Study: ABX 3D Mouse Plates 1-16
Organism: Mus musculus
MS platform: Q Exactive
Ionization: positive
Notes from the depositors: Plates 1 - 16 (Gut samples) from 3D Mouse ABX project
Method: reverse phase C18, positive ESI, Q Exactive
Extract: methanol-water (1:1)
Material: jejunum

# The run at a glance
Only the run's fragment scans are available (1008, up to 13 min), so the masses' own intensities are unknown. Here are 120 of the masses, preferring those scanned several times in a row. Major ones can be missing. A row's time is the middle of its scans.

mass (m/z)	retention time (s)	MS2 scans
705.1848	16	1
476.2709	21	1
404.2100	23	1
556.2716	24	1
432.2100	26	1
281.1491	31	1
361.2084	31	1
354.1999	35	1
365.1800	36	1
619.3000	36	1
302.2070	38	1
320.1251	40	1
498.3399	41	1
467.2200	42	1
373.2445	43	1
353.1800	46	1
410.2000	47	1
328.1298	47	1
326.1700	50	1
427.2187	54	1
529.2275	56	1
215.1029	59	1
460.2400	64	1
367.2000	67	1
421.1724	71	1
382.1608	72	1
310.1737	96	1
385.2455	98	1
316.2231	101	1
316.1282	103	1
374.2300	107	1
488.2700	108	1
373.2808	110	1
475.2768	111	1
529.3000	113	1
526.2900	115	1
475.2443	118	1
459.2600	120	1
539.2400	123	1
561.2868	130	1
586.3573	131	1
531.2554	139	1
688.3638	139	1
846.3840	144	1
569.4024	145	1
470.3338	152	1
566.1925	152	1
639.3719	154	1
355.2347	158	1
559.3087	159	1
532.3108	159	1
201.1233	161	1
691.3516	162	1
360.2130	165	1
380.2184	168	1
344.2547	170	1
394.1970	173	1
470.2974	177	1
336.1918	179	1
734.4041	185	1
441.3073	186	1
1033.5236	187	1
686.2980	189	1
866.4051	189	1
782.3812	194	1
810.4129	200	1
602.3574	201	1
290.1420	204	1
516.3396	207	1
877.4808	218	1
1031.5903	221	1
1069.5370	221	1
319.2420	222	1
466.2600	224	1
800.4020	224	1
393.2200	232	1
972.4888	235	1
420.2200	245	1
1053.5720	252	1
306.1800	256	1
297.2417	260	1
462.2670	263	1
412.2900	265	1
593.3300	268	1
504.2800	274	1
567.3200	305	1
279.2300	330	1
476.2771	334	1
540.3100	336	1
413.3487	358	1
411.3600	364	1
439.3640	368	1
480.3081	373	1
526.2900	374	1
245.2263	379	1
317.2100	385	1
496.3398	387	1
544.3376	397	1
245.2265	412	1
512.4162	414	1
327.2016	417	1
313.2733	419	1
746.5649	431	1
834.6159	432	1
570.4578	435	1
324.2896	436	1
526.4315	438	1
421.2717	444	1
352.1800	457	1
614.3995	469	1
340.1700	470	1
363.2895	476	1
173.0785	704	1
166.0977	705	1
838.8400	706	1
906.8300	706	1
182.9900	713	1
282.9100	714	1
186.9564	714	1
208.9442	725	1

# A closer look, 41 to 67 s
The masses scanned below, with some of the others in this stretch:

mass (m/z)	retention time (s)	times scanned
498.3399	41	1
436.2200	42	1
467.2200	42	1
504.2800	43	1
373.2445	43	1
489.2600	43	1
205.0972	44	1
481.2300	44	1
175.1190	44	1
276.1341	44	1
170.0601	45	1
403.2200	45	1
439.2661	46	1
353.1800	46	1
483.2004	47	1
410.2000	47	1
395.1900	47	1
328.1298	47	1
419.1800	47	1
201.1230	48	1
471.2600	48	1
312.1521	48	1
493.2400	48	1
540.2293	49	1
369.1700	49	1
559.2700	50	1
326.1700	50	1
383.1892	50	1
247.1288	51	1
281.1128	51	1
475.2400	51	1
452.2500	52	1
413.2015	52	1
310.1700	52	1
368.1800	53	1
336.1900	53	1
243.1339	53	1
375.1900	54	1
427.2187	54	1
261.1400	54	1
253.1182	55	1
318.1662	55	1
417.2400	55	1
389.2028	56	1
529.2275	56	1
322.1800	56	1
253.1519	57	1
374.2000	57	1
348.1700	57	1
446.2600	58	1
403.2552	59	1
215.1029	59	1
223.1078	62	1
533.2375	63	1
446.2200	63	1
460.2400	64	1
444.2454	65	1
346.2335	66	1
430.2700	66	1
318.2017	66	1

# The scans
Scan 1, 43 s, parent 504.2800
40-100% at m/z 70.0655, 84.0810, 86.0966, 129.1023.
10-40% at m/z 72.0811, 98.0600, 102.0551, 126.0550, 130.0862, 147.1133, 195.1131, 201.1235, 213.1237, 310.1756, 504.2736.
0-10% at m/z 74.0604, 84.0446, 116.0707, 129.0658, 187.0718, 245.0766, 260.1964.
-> Likely formula C25H37N5O6 ([M+H]+, ion C25H38N5O6+). Estimated probability 0.91.
Fragment ions:
  310.1756: C15H24N3O4+
  260.1964: C12H26N3O3+
  245.0766: C9H13N2O6+
  213.1237: C10H17N2O3+
  201.1235: C9H17N2O3+
  195.1131: C10H15N2O2+
  187.0718: C7H11N2O4+
  147.1133: C6H15N2O2+
  130.0862: C6H12NO2+
  129.0658: C5H9N2O2+
  126.0550: C6H8NO2+
  116.0707: C5H10NO2+
  102.0551: C4H8NO2+
  98.0600: C5H8NO+
  86.0966: C5H12N+
  84.0810: C5H10N+
  84.0446: C4H6NO+
  74.0604: C3H8NO+
  72.0811: C4H10N+
  70.0655: C4H8N+
Ranked candidates for C25H37N5O6 [M+H]+:
  O=C(O)C1CCCN1C(=O)C1CCCN1C(=O)C1CCCN1C(=O)C1CCCN1C(=O)C1CCCN1 0.57
  not listed 0.43

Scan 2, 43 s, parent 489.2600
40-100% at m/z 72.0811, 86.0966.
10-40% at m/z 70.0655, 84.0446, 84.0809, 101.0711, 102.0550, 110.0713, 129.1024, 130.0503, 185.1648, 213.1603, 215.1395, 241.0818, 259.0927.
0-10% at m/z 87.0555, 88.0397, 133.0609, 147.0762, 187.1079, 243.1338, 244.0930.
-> By mass alone: 130.0503 C5H8NO3+, 110.0713 C5H8N3+, 102.0550 C4H8NO2+, 101.0711 C4H9N2O+, 88.0397 C3H6NO2+, 87.0555 C3H7N2O+, 86.0966 C5H12N+, 84.0809 C5H10N+, 84.0446 C4H6NO+, 72.0811 C4H10N+, 70.0655 C4H8N+. Candidate ion formulas, none certain: C26H37N2O7+, score 0.48. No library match.

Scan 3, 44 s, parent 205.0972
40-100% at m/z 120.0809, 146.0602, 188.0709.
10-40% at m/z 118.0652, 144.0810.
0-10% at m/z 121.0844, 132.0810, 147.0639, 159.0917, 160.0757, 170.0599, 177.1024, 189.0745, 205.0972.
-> Composition C11H13N2O2+; not identified further. Estimated probability 1.00.
Fragment ions:
  205.0972: C11H13N2O2+ precursor
  188.0709: C11H10NO2+
  177.1024: C10H13N2O+
  170.0599: C11H8NO+
  159.0917: C10H11N2+
  146.0602: C9H8NO+
  144.0810: C10H10N+
  132.0810: C9H10N+
  120.0809: C8H10N+
  118.0652: C8H8N+
Ranked candidates for C11H12N2O2 [M+H]+:
  O=C1CNC(=O)C(Cc2ccccc2)N1 0.25
  not listed 0.75

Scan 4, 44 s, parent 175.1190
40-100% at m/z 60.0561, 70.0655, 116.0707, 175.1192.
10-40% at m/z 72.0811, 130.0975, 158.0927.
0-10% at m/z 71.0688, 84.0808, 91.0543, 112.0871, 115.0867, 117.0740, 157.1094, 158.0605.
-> Level 2: Arginine | C6H14N4O2 | [M+H]+ | NC(=N)NCCCC(N)C(=O)O.
Fragment ions:
  175.1192: C6H15N4O2+ precursor
  158.0927: C6H12N3O2+
  157.1094: C6H13N4O+
  130.0975: C5H12N3O+
  116.0707: C5H10NO2+ (piece *CCCC(N)C(=O)O)
  115.0867: C5H11N2O+
  112.0871: C5H10N3+
  72.0811: C4H10N+
  70.0655: C4H8N+

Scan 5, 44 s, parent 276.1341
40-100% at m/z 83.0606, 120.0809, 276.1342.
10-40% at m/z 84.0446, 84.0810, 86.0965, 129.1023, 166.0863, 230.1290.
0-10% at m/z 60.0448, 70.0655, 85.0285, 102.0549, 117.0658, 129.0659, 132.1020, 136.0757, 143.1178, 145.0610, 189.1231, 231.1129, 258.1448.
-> Composition C14H18N3O3+; not identified further. Estimated probability 0.90. Class: Carboxylic acids and derivatives.
Fragment ions:
  276.1342: C14H18N3O3+ precursor
  231.1129: C13H15N2O2+
  230.1290: C13H16N3O+
  166.0863: C9H12NO2+
  145.0610: C5H9N2O3+
  136.0757: C8H10NO+
  132.1020: C6H14NO2+
  129.0659: C5H9N2O2+
  120.0809: C8H10N+
  117.0658: C4H9N2O2+
  102.0549: C4H8NO2+
  86.0965: C5H12N+
  85.0285: C4H5O2+
  84.0810: C5H10N+
  84.0446: C4H6NO+
  83.0606: C4H7N2+
  70.0655: C4H8N+
  60.0448: C2H6NO+

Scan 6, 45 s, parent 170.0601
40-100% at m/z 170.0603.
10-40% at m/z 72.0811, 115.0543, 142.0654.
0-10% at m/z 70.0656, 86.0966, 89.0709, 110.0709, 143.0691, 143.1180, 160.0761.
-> Composition C11H8NO+; not identified further. Estimated probability 1.00.
Fragment ions:
  170.0603: C11H8NO+ precursor
  142.0654: C10H8N+
  115.0543: C9H7+

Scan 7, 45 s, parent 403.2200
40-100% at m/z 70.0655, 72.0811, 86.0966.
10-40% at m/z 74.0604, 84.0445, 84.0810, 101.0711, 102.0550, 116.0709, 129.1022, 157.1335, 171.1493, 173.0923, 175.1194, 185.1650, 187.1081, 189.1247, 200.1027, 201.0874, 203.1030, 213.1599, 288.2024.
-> Likely formula C17H30N4O7 ([M+H]+, ion C17H31N4O7+). Estimated probability 0.97.
Fragment ions:
  213.1599: C11H21N2O2+
  203.1030: C8H15N2O4+
  201.0874: C8H13N2O4+
  200.1027: C8H14N3O3+
  187.1081: C8H15N2O3+
  185.1650: C10H21N2O+
  175.1194: C6H15N4O2+
  173.0923: C7H13N2O3+
  171.1493: C9H19N2O+
  157.1335: C8H17N2O+
  116.0709: C5H10NO2+
  102.0550: C4H8NO2+
  101.0711: C4H9N2O+
  86.0966: C5H12N+
  84.0810: C5H10N+
  84.0445: C4H6NO+
  74.0604: C3H8NO+
  72.0811: C4H10N+
  70.0655: C4H8N+

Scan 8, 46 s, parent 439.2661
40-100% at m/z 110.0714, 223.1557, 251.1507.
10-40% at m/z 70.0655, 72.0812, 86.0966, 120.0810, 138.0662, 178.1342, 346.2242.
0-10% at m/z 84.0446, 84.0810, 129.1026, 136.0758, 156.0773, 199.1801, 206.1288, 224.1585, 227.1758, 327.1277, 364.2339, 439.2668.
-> Likely formula C20H34N6O5 ([M+H]+, ion C20H35N6O5+). Estimated probability 0.99. Class: Polypeptides.
Fragment ions:
  439.2668: C20H35N6O5+ precursor
  364.2339: C18H30N5O3+
  346.2242: C18H28N5O2+
  251.1507: C12H19N4O2+
  223.1557: C11H19N4O+
  206.1288: C11H16N3O+
  199.1801: C11H23N2O+
  178.1342: C10H16N3+
  156.0773: C6H10N3O2+
  138.0662: C6H8N3O+
  136.0758: C8H10NO+
  120.0810: C8H10N+
  110.0714: C5H8N3+
  86.0966: C5H12N+
  84.0810: C5H10N+
  84.0446: C4H6NO+
  72.0812: C4H10N+
  70.0655: C4H8N+

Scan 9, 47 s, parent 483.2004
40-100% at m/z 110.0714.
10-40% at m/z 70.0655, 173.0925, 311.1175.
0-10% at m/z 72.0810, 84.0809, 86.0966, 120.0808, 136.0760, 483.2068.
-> Likely formula C20H30N6O6S ([M+H]+, ion C20H31N6O6S+). Estimated probability 0.99. Class: Carboxylic acids and derivatives.
Fragment ions:
  483.2068: C20H31N6O6S+ precursor
  311.1175: C13H19N4O3S+
  173.0925: C7H13N2O3+
  136.0760: C8H10NO+
  120.0808: C8H10N+
  110.0714: C5H8N3+
  86.0966: C5H12N+
  70.0655: C4H8N+
Ranked candidates for C20H30N6O6S [M+H]+:
  CSCCC(NC(C)=O)C(=O)NC(Cc1cnc[nH]1)C(=O)N1CCCC1C(=O)NCC(=O)O (in silico) 0.23
  not listed 0.77

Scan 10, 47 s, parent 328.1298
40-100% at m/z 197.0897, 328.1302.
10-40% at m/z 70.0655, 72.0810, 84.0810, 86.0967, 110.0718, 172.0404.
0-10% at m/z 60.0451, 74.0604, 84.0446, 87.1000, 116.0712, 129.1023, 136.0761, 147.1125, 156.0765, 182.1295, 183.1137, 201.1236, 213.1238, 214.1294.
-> Likely formula C12H23N3O4S ([M+Na]+, ion C12H23N3NaO4S+). Estimated probability 0.95.
Fragment ions:
  328.1302: C12H23N3NaO4S+ precursor
  201.1236: C9H17N2O3+
  197.0897: C7H14N2NaO3+
  183.1137: C9H15N2O2+
  182.1295: C9H16N3O+
  156.0765: C6H10N3O2+
  136.0761: C8H10NO+
  116.0712: C5H10NO2+
  110.0718: C5H8N3+
  86.0967: C5H12N+
  84.0810: C5H10N+
  84.0446: C4H6NO+
  74.0604: C3H8NO+
  72.0810: C4H10N+
  70.0655: C4H8N+

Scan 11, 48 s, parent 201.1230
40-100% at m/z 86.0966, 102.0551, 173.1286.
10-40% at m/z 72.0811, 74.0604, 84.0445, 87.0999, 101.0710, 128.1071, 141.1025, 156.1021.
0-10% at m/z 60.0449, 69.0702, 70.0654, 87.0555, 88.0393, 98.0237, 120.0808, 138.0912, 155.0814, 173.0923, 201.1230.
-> Composition C9H17N2O3+; not identified further. Estimated probability 1.00.
Fragment ions:
  201.1230: C9H17N2O3+ precursor
  173.1286: C8H17N2O2+
  173.0923: C7H13N2O3+
  156.1021: C8H14NO2+
  155.0814: C7H11N2O2+
  141.1025: C7H13N2O+
  138.0912: C8H12NO+
  128.1071: C7H14NO+
  120.0808: C8H10N+
  102.0551: C4H8NO2+
  101.0710: C4H9N2O+
  98.0237: C4H4NO2+
  88.0393: C3H6NO2+
  87.0555: C3H7N2O+
  86.0966: C5H12N+
  84.0445: C4H6NO+
  74.0604: C3H8NO+
  72.0811: C4H10N+
  70.0654: C4H8N+
  69.0702: C5H9+
  60.0449: C2H6NO+

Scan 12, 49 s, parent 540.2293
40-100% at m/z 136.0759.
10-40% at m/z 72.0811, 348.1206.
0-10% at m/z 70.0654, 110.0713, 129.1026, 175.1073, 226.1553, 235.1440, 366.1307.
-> Likely formula C23H33N5O10 ([M+H]+, ion C23H34N5O10+). Estimated probability 0.97. Class: Polypeptides.
Fragment ions:
  366.1307: C16H20N3O7+
  235.1440: C13H19N2O2+
  136.0759: C8H10NO+
  72.0811: C4H10N+
  70.0654: C4H8N+
Ranked candidates for C23H33N5O10 [M+H]+:
  CC(C)C(NC(=O)C(Cc1ccc(O)cc1)NC(=O)C(CO)NC(=O)C(N)CC(=O)O)C(=O)NCC(=O)O (in silico) 0.16
  not listed 0.84

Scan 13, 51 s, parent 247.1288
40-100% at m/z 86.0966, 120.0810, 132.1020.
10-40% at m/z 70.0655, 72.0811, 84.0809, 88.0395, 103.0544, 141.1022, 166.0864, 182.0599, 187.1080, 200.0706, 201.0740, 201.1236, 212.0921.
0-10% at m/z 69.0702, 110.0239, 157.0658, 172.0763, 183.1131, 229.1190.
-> Composition C10H19N2O5+; not identified further. Estimated probability 1.00.
Fragment ions:
  229.1190: C10H17N2O4+
  212.0921: C10H14NO4+
  201.1236: C9H17N2O3+
  187.1080: C8H15N2O3+
  183.1131: C9H15N2O2+
  166.0864: C9H12NO2+
  141.1022: C7H13N2O+
  132.1020: C6H14NO2+
  120.0810: C8H10N+
  110.0239: C5H4NO2+
  103.0544: C8H7+
  88.0395: C3H6NO2+
  86.0966: C5H12N+
  84.0809: C5H10N+
  72.0811: C4H10N+
  70.0655: C4H8N+
  69.0702: C5H9+

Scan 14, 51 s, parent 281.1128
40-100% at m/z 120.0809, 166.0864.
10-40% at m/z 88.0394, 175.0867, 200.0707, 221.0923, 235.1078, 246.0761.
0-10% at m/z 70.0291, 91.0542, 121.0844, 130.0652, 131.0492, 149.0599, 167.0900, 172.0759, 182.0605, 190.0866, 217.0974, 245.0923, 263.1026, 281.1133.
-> Neutral formula C13H16N2O5 ([M+H]+); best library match Asp-Phe, SMILES NC(CC(=O)O)C(O)=NC(Cc1ccccc1)C(=O)O.
Fragment ions:
  281.1133: C13H17N2O5+ precursor
  263.1026: C13H15N2O4+
  246.0761: C13H12NO4+
  245.0923: C13H13N2O3+
  235.1078: C12H15N2O3+
  221.0923: C11H13N2O3+ (piece *C(N)C(O)=NC(Cc1ccccc1)C(=O)O)
  217.0974: C12H13N2O2+
  200.0707: C12H10NO2+
  190.0866: C11H12NO2+
  182.0605: C12H8NO+
  175.0867: C10H11N2O+
  172.0759: C11H10NO+
  166.0864: C9H12NO2+
  149.0599: C9H9O2+ (piece *C(Cc1ccccc1)C(=O)O)
  131.0492: C9H7O+
  130.0652: C9H8N+
  120.0809: C8H10N+ phenylalanine immonium
  91.0542: C7H7+ benzyl/tropylium
  88.0394: C3H6NO2+
  70.0291: C3H4NO+

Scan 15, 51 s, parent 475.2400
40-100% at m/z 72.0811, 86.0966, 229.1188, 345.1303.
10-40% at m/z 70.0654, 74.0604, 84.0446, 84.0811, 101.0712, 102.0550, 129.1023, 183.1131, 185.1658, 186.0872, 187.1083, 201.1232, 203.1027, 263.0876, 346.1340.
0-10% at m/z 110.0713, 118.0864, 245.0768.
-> Likely formula C20H34N4O9 ([M+H]+, ion C20H35N4O9+). Estimated probability 0.96.
Fragment ions:
  345.1303: C14H21N2O8+
  263.0876: C9H15N2O7+
  245.0768: C9H13N2O6+
  229.1188: C10H17N2O4+
  203.1027: C8H15N2O4+
  201.1232: C9H17N2O3+
  187.1083: C8H15N2O3+
  186.0872: C7H12N3O3+
  185.1658: C10H21N2O+
  183.1131: C9H15N2O2+
  118.0864: C5H12NO2+
  110.0713: C5H8N3+
  102.0550: C4H8NO2+
  101.0712: C4H9N2O+
  86.0966: C5H12N+
  84.0811: C5H10N+
  84.0446: C4H6NO+
  74.0604: C3H8NO+
  72.0811: C4H10N+
  70.0654: C4H8N+

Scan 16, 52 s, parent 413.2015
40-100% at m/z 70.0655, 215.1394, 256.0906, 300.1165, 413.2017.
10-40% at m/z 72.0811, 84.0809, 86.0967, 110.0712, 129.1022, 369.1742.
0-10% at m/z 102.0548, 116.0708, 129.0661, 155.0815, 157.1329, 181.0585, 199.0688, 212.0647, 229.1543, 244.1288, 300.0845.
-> Likely formula C16H30N4O7 ([M+Na]+, ion C16H30N4NaO7+). Estimated probability 0.94.
Fragment ions:
  413.2017: C16H30N4NaO7+ precursor
  369.1742: C14H26N4NaO6+
  300.1165: C10H19N3NaO6+
  256.0906: C8H15N3NaO5+
  244.1288: C10H18N3O4+
  229.1543: C11H21N2O3+
  215.1394: C10H19N2O3+
  212.0647: C6H11N3NaO4+
  199.0688: C6H12N2NaO4+
  181.0585: C6H10N2NaO3+
  157.1329: C8H17N2O+
  155.0815: C7H11N2O2+
  129.0661: C5H9N2O2+
  116.0708: C5H10NO2+
  110.0712: C5H8N3+
  102.0548: C4H8NO2+
  86.0967: C5H12N+
  84.0809: C5H10N+
  72.0811: C4H10N+
  70.0655: C4H8N+

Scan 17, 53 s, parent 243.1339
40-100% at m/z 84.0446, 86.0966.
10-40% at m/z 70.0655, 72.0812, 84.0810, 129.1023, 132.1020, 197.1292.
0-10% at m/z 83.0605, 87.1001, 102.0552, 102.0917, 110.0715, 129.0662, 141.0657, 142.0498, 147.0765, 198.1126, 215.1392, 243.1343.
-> Composition C11H19N2O4+; not identified further. Estimated probability 1.00.
Fragment ions:
  243.1343: C11H19N2O4+ precursor
  198.1126: C10H16NO3+
  197.1292: C10H17N2O2+
  141.0657: C6H9N2O2+
  132.1020: C6H14NO2+
  129.0662: C5H9N2O2+
  102.0552: C4H8NO2+
  86.0966: C5H12N+
  84.0810: C5H10N+
  84.0446: C4H6NO+
  72.0812: C4H10N+
  70.0655: C4H8N+

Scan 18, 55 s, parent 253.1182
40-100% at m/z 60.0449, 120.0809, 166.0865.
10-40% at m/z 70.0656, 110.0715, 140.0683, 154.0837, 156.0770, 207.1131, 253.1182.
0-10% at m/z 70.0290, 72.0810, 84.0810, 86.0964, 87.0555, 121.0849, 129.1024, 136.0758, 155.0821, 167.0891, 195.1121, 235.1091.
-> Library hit: Ser-phe; C12H16N2O4; [M+H]+; NC(CO)C(=O)NC(Cc1ccccc1)C(=O)O.
Fragment ions:
  253.1182: C12H17N2O4+ precursor
  207.1131: C11H15N2O2+
  195.1121: C10H15N2O2+
  166.0865: C9H12NO2+ (piece *NC(Cc1ccccc1)C(=O)O)
  136.0758: C8H10NO+
  120.0809: C8H10N+ phenylalanine immonium
  87.0555: C3H7N2O+
  86.0964: C5H12N+
  84.0810: C5H10N+
  72.0810: C4H10N+
  70.0656: C4H8N+
  60.0449: C2H6NO+

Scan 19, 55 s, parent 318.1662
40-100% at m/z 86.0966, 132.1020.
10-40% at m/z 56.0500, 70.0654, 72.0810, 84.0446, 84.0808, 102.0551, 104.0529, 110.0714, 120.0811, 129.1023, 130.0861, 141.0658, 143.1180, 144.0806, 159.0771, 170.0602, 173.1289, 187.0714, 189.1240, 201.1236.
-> Likely formula C13H23N3O6 ([M+H]+, ion C13H24N3O6+). Estimated probability 0.91. Class: Carboxylic acids and derivatives.
Fragment ions:
  201.1236: C9H17N2O3+
  189.1240: C8H17N2O3+
  187.0714: C7H11N2O4+
  173.1289: C8H17N2O2+
  170.0602: C11H8NO+
  159.0771: C6H11N2O3+
  144.0806: C10H10N+
  143.1180: C7H15N2O+
  141.0658: C6H9N2O2+
  132.1020: C6H14NO2+
  130.0861: C6H12NO2+
  120.0811: C8H10N+
  110.0714: C5H8N3+
  102.0551: C4H8NO2+
  86.0966: C5H12N+
  84.0808: C5H10N+
  84.0446: C4H6NO+
  72.0810: C4H10N+
  70.0654: C4H8N+
  56.0500: C3H6N+
Ranked candidates for C13H23N3O6 [M+H]+:
  Glu-Gly-Leu, CC(C)CC(NC(=O)CNC(=O)C(N)CCC(=O)O)C(=O)O 0.16
  Glu-Gly-Ile, CCC(C)C(NC(=O)CNC(=O)C(N)CCC(=O)O)C(=O)O 0.08
  not listed 0.76

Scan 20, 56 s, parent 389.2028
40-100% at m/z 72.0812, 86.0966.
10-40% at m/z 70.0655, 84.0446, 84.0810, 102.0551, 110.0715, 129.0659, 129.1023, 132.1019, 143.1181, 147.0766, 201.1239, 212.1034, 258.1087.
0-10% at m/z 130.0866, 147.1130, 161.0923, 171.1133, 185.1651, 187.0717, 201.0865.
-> Likely formula C16H28N4O7 ([M+H]+, ion C16H29N4O7+). Estimated probability 0.99.
Fragment ions:
  258.1087: C10H16N3O5+
  212.1034: C9H14N3O3+
  201.1239: C9H17N2O3+
  201.0865: C8H13N2O4+
  187.0717: C7H11N2O4+
  185.1651: C10H21N2O+
  171.1133: C8H15N2O2+
  161.0923: C6H13N2O3+
  147.1130: C6H15N2O2+
  147.0766: C5H11N2O3+
  143.1181: C7H15N2O+
  132.1019: C6H14NO2+
  130.0866: C6H12NO2+
  129.0659: C5H9N2O2+
  110.0715: C5H8N3+
  102.0551: C4H8NO2+
  86.0966: C5H12N+
  84.0810: C5H10N+
  84.0446: C4H6NO+
  72.0812: C4H10N+
  70.0655: C4H8N+
Ranked candidates for C16H28N4O7 [M+H]+:
  Gln-Glu-Ile, CCC(C)C(NC(=O)C(CCC(=O)O)NC(=O)C(N)CCC(N)=O)C(=O)O 0.06
  Glu-Gln-Ile, CCC(C)C(NC(=O)C(CCC(N)=O)NC(=O)C(N)CCC(=O)O)C(=O)O 0.04
  not listed 0.90

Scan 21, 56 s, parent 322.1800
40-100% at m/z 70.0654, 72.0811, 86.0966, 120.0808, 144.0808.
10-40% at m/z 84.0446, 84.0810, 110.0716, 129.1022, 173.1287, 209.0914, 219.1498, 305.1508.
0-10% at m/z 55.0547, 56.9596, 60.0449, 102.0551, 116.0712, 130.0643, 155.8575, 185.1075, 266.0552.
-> Candidate ion formulas, none certain: C21H24NO2+, score 0.82; C13H28N3O4S+, score 0.17. The first would be C21H23NO2 as [M+H]+. Assuming C21H24NO2+: peaks explained: 144.0808 C10H10N+, 130.0643 C9H8N+, 120.0808 C8H10N+, 116.0712 C5H10NO2+, 102.0551 C4H8NO2+, 86.0966 C5H12N+, 84.0810 C5H10N+, 84.0446 C4H6NO+, 72.0811 C4H10N+, 70.0654 C4H8N+, 60.0449 C2H6NO+, 55.0547 C4H7+. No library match.

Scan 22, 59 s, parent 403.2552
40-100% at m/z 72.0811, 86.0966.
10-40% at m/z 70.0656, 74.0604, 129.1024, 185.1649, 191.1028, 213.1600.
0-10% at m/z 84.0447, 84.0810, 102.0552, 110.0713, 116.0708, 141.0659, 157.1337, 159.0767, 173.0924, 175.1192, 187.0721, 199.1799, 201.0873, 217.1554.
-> Likely formula C18H34N4O6 ([M+H]+, ion C18H35N4O6+). Estimated probability 0.99. Class: Polypeptides.
Fragment ions:
  217.1554: C10H21N2O3+
  213.1600: C11H21N2O2+
  201.0873: C8H13N2O4+
  199.1799: C11H23N2O+
  191.1028: C7H15N2O4+
  187.0721: C7H11N2O4+
  185.1649: C10H21N2O+
  175.1192: C6H15N4O2+
  173.0924: C7H13N2O3+
  159.0767: C6H11N2O3+
  157.1337: C8H17N2O+
  141.0659: C6H9N2O2+
  116.0708: C5H10NO2+
  110.0713: C5H8N3+
  102.0552: C4H8NO2+
  86.0966: C5H12N+
  84.0810: C5H10N+
  84.0447: C4H6NO+
  74.0604: C3H8NO+
  72.0811: C4H10N+
  70.0656: C4H8N+

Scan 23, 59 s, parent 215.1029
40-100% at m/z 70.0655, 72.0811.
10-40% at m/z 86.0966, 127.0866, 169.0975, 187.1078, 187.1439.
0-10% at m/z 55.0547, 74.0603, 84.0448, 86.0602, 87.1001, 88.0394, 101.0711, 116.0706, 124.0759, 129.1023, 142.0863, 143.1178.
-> Composition C9H15N2O4+; not identified further. Estimated probability 0.99. Class: Carboxylic acids and derivatives.
Fragment ions:
  187.1078: C8H15N2O3+
  169.0975: C8H13N2O2+
  142.0863: C7H12NO2+
  127.0866: C6H11N2O+
  116.0706: C5H10NO2+
  101.0711: C4H9N2O+
  88.0394: C3H6NO2+
  86.0966: C5H12N+
  86.0602: C4H8NO+
  84.0448: C4H6NO+
  74.0603: C3H8NO+
  72.0811: C4H10N+
  70.0655: C4H8N+
  55.0547: C4H7+

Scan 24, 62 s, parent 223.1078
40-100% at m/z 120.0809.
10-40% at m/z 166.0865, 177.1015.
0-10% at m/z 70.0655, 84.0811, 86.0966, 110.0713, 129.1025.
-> Glycyl-phenylalanine, NCC(=O)NC(Cc1ccccc1)C(=O)O or a close isomer (C11H14N2O3, [M+H]+). Estimated probability 0.93. Class: Carboxylic acids and derivatives.
Fragment ions:
  177.1015: C10H13N2O+
  166.0865: C9H12NO2+
  120.0809: C8H10N+
  70.0655: C4H8N+

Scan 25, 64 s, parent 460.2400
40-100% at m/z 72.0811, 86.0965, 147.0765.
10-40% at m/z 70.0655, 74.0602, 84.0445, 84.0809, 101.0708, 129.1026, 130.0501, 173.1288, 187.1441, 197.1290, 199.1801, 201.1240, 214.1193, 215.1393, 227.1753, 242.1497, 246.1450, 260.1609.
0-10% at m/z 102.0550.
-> Likely formula C19H33N5O8 ([M+H]+, ion C19H34N5O8+). Estimated probability 0.91.
Fragment ions:
  260.1609: C11H22N3O4+
  246.1450: C10H20N3O4+
  242.1497: C11H20N3O3+
  227.1753: C12H23N2O2+
  215.1393: C10H19N2O3+
  214.1193: C9H16N3O3+
  201.1240: C9H17N2O3+
  199.1801: C11H23N2O+
  197.1290: C10H17N2O2+
  187.1441: C9H19N2O2+
  173.1288: C8H17N2O2+
  147.0765: C5H11N2O3+
  130.0501: C5H8NO3+
  102.0550: C4H8NO2+
  101.0708: C4H9N2O+
  86.0965: C5H12N+
  84.0809: C5H10N+
  84.0445: C4H6NO+
  74.0602: C3H8NO+
  72.0811: C4H10N+
  70.0655: C4H8N+

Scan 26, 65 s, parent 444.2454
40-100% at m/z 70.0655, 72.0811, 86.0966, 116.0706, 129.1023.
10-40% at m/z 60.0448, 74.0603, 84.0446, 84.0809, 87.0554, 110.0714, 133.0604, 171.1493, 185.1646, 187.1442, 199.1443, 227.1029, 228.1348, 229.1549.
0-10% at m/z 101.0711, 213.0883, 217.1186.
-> Likely formula C19H33N5O7 ([M+H]+, ion C19H34N5O7+). Estimated probability 0.93.
Fragment ions:
  229.1549: C11H21N2O3+
  228.1348: C10H18N3O3+
  227.1029: C10H15N2O4+
  217.1186: C9H17N2O4+
  199.1443: C10H19N2O2+
  187.1442: C9H19N2O2+
  185.1646: C10H21N2O+
  171.1493: C9H19N2O+
  133.0604: C4H9N2O3+
  116.0706: C5H10NO2+
  110.0714: C5H8N3+
  101.0711: C4H9N2O+
  87.0554: C3H7N2O+
  86.0966: C5H12N+
  84.0809: C5H10N+
  84.0446: C4H6NO+
  74.0603: C3H8NO+
  72.0811: C4H10N+
  70.0655: C4H8N+
  60.0448: C2H6NO+

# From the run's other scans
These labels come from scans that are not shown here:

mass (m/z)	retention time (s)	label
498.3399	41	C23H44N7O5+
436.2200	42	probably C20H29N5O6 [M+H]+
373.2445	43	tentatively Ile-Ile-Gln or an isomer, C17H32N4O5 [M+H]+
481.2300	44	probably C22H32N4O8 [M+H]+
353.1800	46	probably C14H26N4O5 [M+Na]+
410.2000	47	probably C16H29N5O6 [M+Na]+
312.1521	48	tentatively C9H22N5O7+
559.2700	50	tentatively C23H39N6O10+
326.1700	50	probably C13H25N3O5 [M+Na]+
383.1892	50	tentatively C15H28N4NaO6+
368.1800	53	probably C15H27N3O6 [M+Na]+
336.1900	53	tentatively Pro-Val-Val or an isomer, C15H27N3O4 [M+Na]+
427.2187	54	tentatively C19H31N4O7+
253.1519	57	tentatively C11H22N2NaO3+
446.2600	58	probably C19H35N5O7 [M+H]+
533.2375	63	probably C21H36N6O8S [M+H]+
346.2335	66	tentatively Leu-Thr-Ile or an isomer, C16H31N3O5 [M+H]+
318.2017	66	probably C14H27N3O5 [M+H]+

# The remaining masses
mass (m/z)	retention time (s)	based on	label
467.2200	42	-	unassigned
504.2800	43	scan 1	probably C25H37N5O6 [M+H]+
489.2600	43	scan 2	unassigned
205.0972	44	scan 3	C11H13N2O2+
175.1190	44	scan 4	putatively Arginine, C6H14N4O2 [M+H]+
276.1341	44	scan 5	C14H18N3O3+
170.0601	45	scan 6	C11H8NO+
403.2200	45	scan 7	probably C17H30N4O7 [M+H]+
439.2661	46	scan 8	probably C20H34N6O5 [M+H]+
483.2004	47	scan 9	probably C20H30N6O6S [M+H]+
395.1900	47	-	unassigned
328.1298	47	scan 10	probably C12H23N3O4S [M+Na]+
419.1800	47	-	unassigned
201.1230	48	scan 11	C9H17N2O3+
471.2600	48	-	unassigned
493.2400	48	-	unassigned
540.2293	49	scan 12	probably C23H33N5O10 [M+H]+
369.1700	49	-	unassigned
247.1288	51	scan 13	C10H19N2O5+
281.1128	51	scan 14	putatively Asp-Phe, C13H16N2O5 [M+H]+
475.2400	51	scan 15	probably C20H34N4O9 [M+H]+
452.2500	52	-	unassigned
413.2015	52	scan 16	probably C16H30N4O7 [M+Na]+
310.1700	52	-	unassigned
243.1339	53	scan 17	C11H19N2O4+
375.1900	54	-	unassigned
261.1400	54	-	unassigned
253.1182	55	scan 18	putatively Ser-phe, C12H16N2O4 [M+H]+
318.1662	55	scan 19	probably C13H23N3O6 [M+H]+
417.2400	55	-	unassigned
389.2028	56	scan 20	probably C16H28N4O7 [M+H]+
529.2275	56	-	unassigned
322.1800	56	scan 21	unassigned
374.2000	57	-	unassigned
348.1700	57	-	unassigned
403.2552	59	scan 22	probably C18H34N4O6 [M+H]+
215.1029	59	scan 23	C9H15N2O4+
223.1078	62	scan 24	Glycyl-phenylalanine or an isomer, C11H14N2O3 [M+H]+
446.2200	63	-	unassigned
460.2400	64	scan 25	probably C19H33N5O8 [M+H]+
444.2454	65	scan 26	probably C19H33N5O7 [M+H]+
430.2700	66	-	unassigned